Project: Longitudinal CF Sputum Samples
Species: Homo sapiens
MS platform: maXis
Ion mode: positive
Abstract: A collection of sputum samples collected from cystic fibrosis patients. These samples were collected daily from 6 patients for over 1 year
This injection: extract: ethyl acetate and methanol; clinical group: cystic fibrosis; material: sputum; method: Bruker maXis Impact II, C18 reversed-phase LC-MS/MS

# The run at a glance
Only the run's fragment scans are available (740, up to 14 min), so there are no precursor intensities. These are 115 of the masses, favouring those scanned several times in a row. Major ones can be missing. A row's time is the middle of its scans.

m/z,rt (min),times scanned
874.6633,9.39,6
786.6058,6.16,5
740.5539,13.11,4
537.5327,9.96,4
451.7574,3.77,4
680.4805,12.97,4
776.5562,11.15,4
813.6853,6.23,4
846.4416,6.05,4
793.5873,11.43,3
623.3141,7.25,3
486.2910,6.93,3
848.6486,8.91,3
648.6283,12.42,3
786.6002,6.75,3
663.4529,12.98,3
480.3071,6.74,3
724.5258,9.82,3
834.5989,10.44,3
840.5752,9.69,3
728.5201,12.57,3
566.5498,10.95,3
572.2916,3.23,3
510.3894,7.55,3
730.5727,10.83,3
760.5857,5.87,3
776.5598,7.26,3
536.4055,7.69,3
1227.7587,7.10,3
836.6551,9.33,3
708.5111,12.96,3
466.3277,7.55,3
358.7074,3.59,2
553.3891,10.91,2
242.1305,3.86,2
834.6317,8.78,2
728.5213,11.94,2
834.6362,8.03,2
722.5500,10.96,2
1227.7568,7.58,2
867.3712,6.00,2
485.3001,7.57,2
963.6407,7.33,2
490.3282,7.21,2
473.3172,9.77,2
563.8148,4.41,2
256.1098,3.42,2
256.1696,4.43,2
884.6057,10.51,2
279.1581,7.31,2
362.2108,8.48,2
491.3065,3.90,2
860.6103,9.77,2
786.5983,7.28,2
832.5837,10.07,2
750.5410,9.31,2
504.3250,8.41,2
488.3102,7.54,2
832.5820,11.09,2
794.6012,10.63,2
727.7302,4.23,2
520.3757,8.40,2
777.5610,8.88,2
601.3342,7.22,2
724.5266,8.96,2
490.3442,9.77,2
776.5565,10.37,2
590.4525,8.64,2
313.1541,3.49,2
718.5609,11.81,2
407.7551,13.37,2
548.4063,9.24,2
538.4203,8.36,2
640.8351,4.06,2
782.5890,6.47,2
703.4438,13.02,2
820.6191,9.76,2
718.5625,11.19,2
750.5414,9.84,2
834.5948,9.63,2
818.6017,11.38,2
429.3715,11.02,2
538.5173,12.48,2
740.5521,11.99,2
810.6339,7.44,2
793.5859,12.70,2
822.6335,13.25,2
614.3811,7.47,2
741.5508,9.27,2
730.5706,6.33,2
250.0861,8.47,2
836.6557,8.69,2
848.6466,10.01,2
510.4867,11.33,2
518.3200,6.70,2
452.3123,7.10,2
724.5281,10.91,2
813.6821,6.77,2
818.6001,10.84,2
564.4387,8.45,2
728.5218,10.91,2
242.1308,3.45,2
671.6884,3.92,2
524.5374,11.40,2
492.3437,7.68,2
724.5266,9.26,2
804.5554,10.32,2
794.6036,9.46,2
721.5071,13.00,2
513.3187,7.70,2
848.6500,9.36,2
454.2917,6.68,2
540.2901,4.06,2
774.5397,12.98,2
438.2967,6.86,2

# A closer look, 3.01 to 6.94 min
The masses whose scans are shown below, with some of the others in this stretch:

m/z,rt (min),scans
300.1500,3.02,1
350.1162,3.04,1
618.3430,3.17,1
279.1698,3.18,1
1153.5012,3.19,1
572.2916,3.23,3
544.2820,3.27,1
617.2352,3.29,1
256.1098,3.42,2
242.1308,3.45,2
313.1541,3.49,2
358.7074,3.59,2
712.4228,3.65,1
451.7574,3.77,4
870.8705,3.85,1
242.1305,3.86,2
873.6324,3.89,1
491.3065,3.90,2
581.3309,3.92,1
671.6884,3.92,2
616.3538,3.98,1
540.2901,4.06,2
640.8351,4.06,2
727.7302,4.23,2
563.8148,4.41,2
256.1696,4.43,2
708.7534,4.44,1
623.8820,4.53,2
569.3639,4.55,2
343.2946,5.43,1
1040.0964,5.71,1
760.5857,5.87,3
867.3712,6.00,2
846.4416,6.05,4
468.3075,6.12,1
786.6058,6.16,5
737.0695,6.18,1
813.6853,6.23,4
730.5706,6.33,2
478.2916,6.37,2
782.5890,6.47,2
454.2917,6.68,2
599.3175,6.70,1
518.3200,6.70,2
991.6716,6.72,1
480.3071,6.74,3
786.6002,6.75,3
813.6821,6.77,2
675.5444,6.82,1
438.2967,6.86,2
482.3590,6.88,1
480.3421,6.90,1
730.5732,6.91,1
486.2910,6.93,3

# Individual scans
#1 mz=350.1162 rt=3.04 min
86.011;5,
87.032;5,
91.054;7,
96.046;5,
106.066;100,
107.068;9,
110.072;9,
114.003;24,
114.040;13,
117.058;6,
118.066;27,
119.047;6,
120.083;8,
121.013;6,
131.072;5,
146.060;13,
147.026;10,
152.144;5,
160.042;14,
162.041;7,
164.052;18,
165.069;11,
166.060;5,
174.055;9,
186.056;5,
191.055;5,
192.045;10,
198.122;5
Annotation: Formula C16H19N3O4S, ion [M+H]+. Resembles Ampicillin (CC1(C)SC2C(NC(=O)C(N)c3ccccc3)C(=O)N2C1C(=O)O) but not peak for peak; possibly an isomer.
Peak formulas, by exact mass:
m/z 91.054 C7H7+
m/z 96.046 C5H6NO+
m/z 106.066 C7H8N+
m/z 114.003 C4H4NOS+
m/z 118.066 C8H8N+
m/z 119.047 C3H7N2O3+
m/z 146.060 C9H8NO+
m/z 147.026 C9H7S+
m/z 164.052 C9H10NS+
m/z 174.055 C10H8NO2+

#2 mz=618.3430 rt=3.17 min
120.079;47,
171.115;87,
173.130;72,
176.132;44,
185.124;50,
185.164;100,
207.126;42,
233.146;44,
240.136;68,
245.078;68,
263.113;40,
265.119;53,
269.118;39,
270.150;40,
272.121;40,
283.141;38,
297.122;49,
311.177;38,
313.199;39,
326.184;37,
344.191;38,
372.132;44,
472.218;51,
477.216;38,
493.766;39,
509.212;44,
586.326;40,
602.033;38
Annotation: Best ion formula, uncertain: C26H48N7O10+. This spectrum alone may not be enough to confirm it.
Peak formulas, by exact mass:
m/z 120.079 C8H10N+
m/z 171.115 C8H15N2O2+
m/z 173.130 C8H17N2O2+
m/z 207.126 C10H15N4O+
m/z 240.136 C11H18N3O3+
m/z 372.132 C16H22NO9+
m/z 477.216 C19H33N4O10+
m/z 586.326 C25H44N7O9+ (loss of CH4O)

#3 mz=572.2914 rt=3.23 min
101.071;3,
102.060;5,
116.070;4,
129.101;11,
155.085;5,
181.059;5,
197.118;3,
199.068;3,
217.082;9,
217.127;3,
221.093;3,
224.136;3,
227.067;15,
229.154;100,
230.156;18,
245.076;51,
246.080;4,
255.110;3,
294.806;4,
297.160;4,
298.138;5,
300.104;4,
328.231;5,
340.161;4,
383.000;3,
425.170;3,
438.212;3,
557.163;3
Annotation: Ion C25H42N5O10+, likely [M+H]+ of C25H41N5O10; structure open.
Peak formulas, by exact mass:
m/z 116.070 C5H10NO2+
m/z 155.085 C12H11+
m/z 217.082 C8H13N2O5+
m/z 227.067 C9H11N2O5+
m/z 229.154 C11H21N2O3+
m/z 328.231 C21H30NO2+

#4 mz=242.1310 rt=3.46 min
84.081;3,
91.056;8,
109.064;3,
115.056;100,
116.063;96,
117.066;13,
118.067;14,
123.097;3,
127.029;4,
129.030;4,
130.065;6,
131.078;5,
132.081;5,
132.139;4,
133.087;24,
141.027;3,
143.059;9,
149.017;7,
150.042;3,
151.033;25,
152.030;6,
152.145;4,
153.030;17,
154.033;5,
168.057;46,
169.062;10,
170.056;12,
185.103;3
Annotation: [M+H]+ of C13H20ClNO: threo-Dihydrobupropion, CC(NC(C)(C)C)C(O)c1cccc(Cl)c1.
Ranked candidates for C13H20ClNO [M+H]+:
0.94 threo-Dihydrobupropion, CC(NC(C)(C)C)C(O)c1cccc(Cl)c1
0.06 not listed
Peak formulas, by exact mass:
m/z 91.056 C7H7+ benzyl/tropylium
m/z 115.056 C9H7+
m/z 132.081 C9H10N+
m/z 168.057 C9H11ClN+ (loss of C4H10O)

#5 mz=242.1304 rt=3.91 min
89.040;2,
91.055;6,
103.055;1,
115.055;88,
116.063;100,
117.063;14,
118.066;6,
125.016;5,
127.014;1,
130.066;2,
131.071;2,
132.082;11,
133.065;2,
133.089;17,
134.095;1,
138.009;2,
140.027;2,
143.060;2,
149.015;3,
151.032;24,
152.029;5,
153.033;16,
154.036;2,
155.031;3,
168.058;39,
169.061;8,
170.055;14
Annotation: [M+H]+ of C13H20ClNO: threo-Dihydrobupropion, CC(NC(C)(C)C)C(O)c1cccc(Cl)c1.
Ranked candidates for C13H20ClNO [M+H]+:
0.96 threo-Dihydrobupropion, CC(NC(C)(C)C)C(O)c1cccc(Cl)c1
0.04 not listed
Peak formulas, by exact mass:
m/z 91.055 C7H7+ benzyl/tropylium
m/z 115.055 C9H7+
m/z 125.016 C7H6Cl+ chlorobenzyl
m/z 132.082 C9H10N+
m/z 168.058 C9H11ClN+ (loss of C4H10O)

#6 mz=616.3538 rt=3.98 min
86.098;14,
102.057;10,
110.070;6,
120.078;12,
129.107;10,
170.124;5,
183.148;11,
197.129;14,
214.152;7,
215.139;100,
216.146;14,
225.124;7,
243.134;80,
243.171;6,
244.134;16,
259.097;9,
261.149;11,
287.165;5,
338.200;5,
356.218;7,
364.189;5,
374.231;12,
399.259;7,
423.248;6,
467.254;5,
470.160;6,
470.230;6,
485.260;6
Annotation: Ion C28H50N5O10+, likely [M+H]+ of C28H49N5O10; structure open.
Peak formulas, by exact mass:
m/z 86.098 C5H12N+
m/z 102.057 C4H8NO2+
m/z 110.070 C5H8N3+
m/z 120.078 C3H10N3O2+
m/z 197.129 C10H17N2O2+
m/z 215.139 C10H19N2O3+
m/z 216.146 C8H18N5O2+
m/z 225.124 C11H17N2O3+
m/z 243.171 C12H23N2O3+
m/z 244.134 C15H18NO2+
m/z 261.149 C16H21O3+
m/z 287.165 C18H23O3+
m/z 364.189 C18H26N3O5+
m/z 485.260 C22H37N4O8+

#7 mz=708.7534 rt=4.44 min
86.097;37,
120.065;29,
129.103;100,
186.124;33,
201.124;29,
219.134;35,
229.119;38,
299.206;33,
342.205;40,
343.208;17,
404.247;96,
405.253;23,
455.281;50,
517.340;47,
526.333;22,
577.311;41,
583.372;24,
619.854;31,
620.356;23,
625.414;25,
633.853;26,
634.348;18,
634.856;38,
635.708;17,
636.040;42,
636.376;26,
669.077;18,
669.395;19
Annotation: Small ions: 120.065 C4H10NO3+, 86.097 C5H12N+.

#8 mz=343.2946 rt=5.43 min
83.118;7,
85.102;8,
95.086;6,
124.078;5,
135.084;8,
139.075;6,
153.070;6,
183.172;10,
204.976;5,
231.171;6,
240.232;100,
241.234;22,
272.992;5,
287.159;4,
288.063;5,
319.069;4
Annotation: The ion is C19H39N2O3+.
Peak formulas, by exact mass:
m/z 85.102 C6H13+
m/z 95.086 C7H11+
m/z 139.075 C8H11O2+
m/z 231.171 C11H23N2O3+
m/z 240.232 C15H30NO+

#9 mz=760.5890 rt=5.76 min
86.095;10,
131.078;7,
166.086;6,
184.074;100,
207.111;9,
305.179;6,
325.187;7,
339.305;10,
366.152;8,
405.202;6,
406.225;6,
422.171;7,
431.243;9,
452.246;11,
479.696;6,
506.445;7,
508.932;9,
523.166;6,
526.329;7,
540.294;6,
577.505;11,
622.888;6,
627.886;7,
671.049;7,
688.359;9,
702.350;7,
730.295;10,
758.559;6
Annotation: Best ion formula, uncertain: C42H83NO8P+.
Peak formulas, by exact mass:
m/z 166.086 C9H12NO2+
m/z 339.305 C25H39+
m/z 452.246 C20H39NO8P+

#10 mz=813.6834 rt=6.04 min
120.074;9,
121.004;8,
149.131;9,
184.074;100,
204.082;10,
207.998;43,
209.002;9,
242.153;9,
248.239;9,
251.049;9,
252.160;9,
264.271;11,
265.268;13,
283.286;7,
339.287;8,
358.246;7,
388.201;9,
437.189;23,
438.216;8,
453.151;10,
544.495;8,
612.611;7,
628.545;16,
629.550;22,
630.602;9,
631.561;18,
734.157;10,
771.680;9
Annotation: Level 3: SM 42:2;O2 | C47H93N2O6P | [M+H]+.
Peak formulas, by exact mass:
m/z 149.131 C6H17N2O2+
m/z 204.082 C15H10N+
m/z 248.239 C17H30N+
m/z 252.160 C14H22NO3+
m/z 264.271 C18H34N+
m/z 265.268 C17H33N2+
m/z 339.287 C21H39O3+
m/z 612.611 C42H78NO+
m/z 628.545 C37H75NO4P+
m/z 771.680 C45H92N2O5P+ (loss of C2H2O)

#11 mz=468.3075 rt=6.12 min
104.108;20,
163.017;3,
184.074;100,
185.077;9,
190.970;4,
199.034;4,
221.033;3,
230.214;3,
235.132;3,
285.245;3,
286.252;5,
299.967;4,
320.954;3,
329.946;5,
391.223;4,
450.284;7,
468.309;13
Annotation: Lipid: LPC 14:0 (C22H46NO7P, [M+H]+).
Peak formulas, by exact mass:
m/z 104.108 C5H14NO+
m/z 286.252 C20H32N+
m/z 468.309 C22H47NO7P+ precursor

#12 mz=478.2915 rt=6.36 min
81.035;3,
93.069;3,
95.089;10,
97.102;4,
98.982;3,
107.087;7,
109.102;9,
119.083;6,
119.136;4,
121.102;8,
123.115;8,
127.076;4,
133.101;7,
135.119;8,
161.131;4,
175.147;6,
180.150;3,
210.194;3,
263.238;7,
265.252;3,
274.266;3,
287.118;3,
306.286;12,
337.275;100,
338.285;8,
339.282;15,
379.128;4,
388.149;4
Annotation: Fragments are those of a lysophosphatidylethanolamine. Mass fits LPE 18:2, C23H44NO7P, as [M+H]+.
Peak formulas, by exact mass:
m/z 107.087 C8H11+
m/z 109.102 C8H13+
m/z 121.102 C9H13+
m/z 133.101 C10H13+
m/z 175.147 C13H19+
m/z 263.238 C18H31O+
m/z 337.275 C21H37O3+
m/z 338.285 C17H41NO3P+

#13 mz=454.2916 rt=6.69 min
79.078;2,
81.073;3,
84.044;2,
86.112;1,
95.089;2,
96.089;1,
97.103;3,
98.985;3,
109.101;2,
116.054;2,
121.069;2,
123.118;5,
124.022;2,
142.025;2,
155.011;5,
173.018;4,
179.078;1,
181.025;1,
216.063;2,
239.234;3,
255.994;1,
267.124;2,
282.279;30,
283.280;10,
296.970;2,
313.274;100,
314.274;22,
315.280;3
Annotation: Level 3: LPE 16:0 | C21H44NO7P | [M+H]+.
Peak formulas, by exact mass:
m/z 123.118 C9H15+
m/z 155.011 C3H8O5P+
m/z 282.279 C18H36NO+
m/z 313.274 C19H37O3+

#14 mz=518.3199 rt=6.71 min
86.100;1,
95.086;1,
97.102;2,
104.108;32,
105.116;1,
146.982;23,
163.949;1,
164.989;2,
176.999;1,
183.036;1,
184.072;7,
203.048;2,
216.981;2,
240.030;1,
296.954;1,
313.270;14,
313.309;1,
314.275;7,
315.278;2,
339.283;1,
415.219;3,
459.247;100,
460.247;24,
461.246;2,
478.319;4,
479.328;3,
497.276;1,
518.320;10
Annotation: Tentative: LPC 16:0 (C24H50NO7P, [M+Na]+).
Peak formulas, by exact mass:
m/z 95.086 C7H11+
m/z 104.108 C5H14NO+
m/z 146.982 C2H5NaO4P+
m/z 415.219 C19H37NaO6P+
m/z 459.247 C21H41NaO7P+ (loss of C3H9N)
m/z 518.320 C24H50NNaO7P+ precursor

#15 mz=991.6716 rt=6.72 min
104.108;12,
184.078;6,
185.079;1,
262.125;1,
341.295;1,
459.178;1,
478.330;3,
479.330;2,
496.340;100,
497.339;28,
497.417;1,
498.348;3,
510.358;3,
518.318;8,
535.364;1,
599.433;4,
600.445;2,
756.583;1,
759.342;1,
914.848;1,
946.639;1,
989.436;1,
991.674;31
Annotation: Comes out with scan 14, and the two masses fit one molecule, C24H50NO7P, as [M+Na]+ there and [2M+H]+ here. So this ion is probably C48H101N2O14P2+.
Peak formulas, by exact mass:
m/z 104.108 C5H14NO+
m/z 991.674 C48H101N2O14P2+ precursor

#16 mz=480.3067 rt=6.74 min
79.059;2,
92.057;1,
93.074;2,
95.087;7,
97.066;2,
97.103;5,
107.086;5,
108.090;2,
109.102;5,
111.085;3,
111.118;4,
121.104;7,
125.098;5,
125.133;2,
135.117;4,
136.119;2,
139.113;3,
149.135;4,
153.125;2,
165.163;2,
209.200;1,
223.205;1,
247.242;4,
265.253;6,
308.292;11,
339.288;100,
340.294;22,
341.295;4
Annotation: Fragments are those of a lysophosphatidylethanolamine. Mass fits LPE 18:1, C23H46NO7P, as [M+H]+.
Peak formulas, by exact mass:
m/z 95.087 C7H11+
m/z 107.086 C8H11+
m/z 109.102 C8H13+
m/z 111.118 C8H15+
m/z 125.098 C8H13O+
m/z 247.242 C18H31+
m/z 265.253 C18H33O+
m/z 339.288 C21H39O3+

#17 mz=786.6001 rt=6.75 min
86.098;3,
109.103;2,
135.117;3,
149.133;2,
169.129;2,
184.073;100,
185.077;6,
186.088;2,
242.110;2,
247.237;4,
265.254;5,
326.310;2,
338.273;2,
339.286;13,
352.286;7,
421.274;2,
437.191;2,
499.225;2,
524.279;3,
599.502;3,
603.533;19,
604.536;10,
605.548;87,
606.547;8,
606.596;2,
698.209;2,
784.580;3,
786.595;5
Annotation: Lipid: PC 36:2 (C44H84NO8P, [M+H]+).
Peak formulas, by exact mass:
m/z 265.254 C18H33O+
m/z 352.286 C21H38NO3+
m/z 606.547 C38H72NO4+
m/z 786.595 C44H85NO8P+ precursor

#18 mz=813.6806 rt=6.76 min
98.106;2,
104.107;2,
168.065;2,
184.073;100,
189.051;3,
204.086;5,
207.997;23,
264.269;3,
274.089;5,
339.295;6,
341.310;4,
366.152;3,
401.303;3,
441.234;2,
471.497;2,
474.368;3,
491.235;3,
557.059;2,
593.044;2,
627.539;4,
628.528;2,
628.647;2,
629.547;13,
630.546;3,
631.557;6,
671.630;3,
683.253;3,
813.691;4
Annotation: SM 42:2;O2, C47H93N2O6P, [M+H]+; sphingomyelin by its class-specific fragments.
Peak formulas, by exact mass:
m/z 631.557 C36H76N2O4P+
m/z 813.691 C47H94N2O6P+ precursor

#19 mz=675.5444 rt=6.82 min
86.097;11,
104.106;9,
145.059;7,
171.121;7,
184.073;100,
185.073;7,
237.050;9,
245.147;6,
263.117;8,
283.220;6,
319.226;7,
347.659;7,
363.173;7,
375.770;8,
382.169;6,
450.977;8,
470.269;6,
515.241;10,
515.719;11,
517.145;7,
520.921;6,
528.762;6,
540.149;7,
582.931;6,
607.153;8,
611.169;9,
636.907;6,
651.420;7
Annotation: sphingomyelin; SM 32:1;O2; C37H75N2O6P; [M+H]+.
Peak formulas, by exact mass:
m/z 86.097 C5H12N+
m/z 104.106 C5H14NO+

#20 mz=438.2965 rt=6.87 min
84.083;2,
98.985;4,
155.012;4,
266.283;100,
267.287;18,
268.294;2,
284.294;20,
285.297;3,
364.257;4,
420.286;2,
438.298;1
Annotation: C21H44NO6P, seen as [M+H]+: LPE O-16:1.
Peak formulas, by exact mass:
m/z 98.985 H4O4P+
m/z 266.283 C18H36N+
m/z 284.294 C18H38NO+
m/z 420.286 C21H43NO5P+ (loss of H2O)
m/z 438.298 C21H45NO6P+ precursor

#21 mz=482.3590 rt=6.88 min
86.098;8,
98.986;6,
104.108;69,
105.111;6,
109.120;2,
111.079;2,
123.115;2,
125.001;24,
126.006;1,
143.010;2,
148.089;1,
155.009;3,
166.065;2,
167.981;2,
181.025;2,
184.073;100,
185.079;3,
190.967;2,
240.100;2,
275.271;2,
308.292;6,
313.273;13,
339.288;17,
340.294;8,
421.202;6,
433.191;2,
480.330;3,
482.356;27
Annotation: [M+H]+ of C24H52NO6P. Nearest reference: LPC O-16:0; the fit is partial.
Peak formulas, by exact mass:
m/z 86.098 C5H12N+
m/z 98.986 H4O4P+
m/z 104.108 C5H14NO+
m/z 125.001 C2H6O4P+

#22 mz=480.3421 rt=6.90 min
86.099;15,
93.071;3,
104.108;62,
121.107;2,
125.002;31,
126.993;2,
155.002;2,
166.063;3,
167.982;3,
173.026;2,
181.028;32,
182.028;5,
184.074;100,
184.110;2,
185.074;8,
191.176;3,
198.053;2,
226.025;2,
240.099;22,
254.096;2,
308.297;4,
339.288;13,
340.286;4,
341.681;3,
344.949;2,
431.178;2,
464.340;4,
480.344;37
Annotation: Ion C24H51NO6P+, likely [M+H]+ of C24H50NO6P; structure open.
Peak formulas, by exact mass:
m/z 104.108 C5H14NO+
m/z 125.002 C2H6O4P+
m/z 240.099 C8H19NO5P+
m/z 339.288 C21H39O3+
m/z 340.286 C20H38NO3+
m/z 480.344 C24H51NO6P+ precursor

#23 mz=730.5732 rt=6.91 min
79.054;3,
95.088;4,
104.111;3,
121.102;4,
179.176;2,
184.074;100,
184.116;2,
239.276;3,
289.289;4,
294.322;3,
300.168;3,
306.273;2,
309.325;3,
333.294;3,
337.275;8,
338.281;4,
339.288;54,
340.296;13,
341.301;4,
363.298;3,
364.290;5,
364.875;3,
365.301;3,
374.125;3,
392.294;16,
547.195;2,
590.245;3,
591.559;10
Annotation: The ion is C41H81NO7P+.
Peak formulas, by exact mass:
m/z 337.275 C21H37O3+
m/z 339.288 C21H39O3+

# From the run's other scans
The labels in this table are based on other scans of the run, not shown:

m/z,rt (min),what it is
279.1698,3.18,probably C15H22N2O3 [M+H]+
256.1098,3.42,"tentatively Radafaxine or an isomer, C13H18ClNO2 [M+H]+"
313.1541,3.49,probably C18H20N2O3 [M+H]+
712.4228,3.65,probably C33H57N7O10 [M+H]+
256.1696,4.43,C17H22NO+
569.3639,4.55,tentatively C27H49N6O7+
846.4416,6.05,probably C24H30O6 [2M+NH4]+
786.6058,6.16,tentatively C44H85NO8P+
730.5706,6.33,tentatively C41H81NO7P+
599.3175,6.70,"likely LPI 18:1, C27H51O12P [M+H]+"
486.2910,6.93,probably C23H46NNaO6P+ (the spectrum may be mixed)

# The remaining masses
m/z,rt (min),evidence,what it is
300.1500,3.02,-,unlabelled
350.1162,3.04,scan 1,"tentatively Ampicillin or an isomer, C16H19N3O4S [M+H]+"
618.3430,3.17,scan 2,tentatively C26H48N7O10+
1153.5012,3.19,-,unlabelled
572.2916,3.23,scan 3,probably C25H41N5O10 [M+H]+
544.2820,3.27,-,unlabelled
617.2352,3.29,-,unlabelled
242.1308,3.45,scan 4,"threo-Dihydrobupropion, C13H20ClNO [M+H]+"
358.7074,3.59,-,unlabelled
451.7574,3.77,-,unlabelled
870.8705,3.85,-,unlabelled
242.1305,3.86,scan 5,"threo-Dihydrobupropion, C13H20ClNO [M+H]+"
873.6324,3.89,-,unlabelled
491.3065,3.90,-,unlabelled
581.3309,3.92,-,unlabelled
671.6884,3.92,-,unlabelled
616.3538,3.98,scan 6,probably C28H49N5O10 [M+H]+
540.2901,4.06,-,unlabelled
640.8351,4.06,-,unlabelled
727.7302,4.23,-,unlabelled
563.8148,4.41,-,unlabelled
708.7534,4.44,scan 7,unlabelled
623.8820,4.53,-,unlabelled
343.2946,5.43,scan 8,C19H39N2O3+
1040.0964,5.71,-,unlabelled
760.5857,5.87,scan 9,tentatively C42H83NO8P+
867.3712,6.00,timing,probably [2M+K]+ of the molecule that gives 846.4416 (C24H30O6)
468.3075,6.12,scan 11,"LPC 14:0, C22H46NO7P [M+H]+"
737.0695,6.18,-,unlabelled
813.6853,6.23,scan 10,"SM 42:2;O2, C47H93N2O6P [M+H]+"
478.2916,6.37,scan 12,"LPE 18:2, C23H44NO7P [M+H]+"
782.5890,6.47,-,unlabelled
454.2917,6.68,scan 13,"LPE 16:0, C21H44NO7P [M+H]+"
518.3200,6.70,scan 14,"tentatively LPC 16:0 or an isomer, C24H50NO7P [M+Na]+"
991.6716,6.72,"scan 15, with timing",probably [2M+H]+ of the molecule that gives 518.3200 (tentatively LPC 16:0 or an isomer)
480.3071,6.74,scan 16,"LPE 18:1, C23H46NO7P [M+H]+"
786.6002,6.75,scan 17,"PC 36:2, C44H84NO8P [M+H]+"
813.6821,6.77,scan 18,"SM 42:2;O2, C47H93N2O6P [M+H]+"
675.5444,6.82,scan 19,"SM 32:1;O2, C37H75N2O6P [M+H]+"
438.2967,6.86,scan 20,"putatively LPE O-16:1, C21H44NO6P [M+H]+"
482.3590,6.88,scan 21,"tentatively LPC O-16:0 or an isomer, C24H52NO6P [M+H]+"
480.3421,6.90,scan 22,probably C24H50NO6P [M+H]+
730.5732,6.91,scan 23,C41H81NO7P+

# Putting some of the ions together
- At 6.05 min, 2 masses probably come from one molecule, C24H30O6: 846.4416 [2M+NH4]+ and 867.3712 [2M+K]+.
- At 6.70 min, 2 masses probably come from one molecule, tentatively LPC 16:0 or an isomer (C24H50NO7P): 518.3200 [M+Na]+ and 991.6716 [2M+H]+.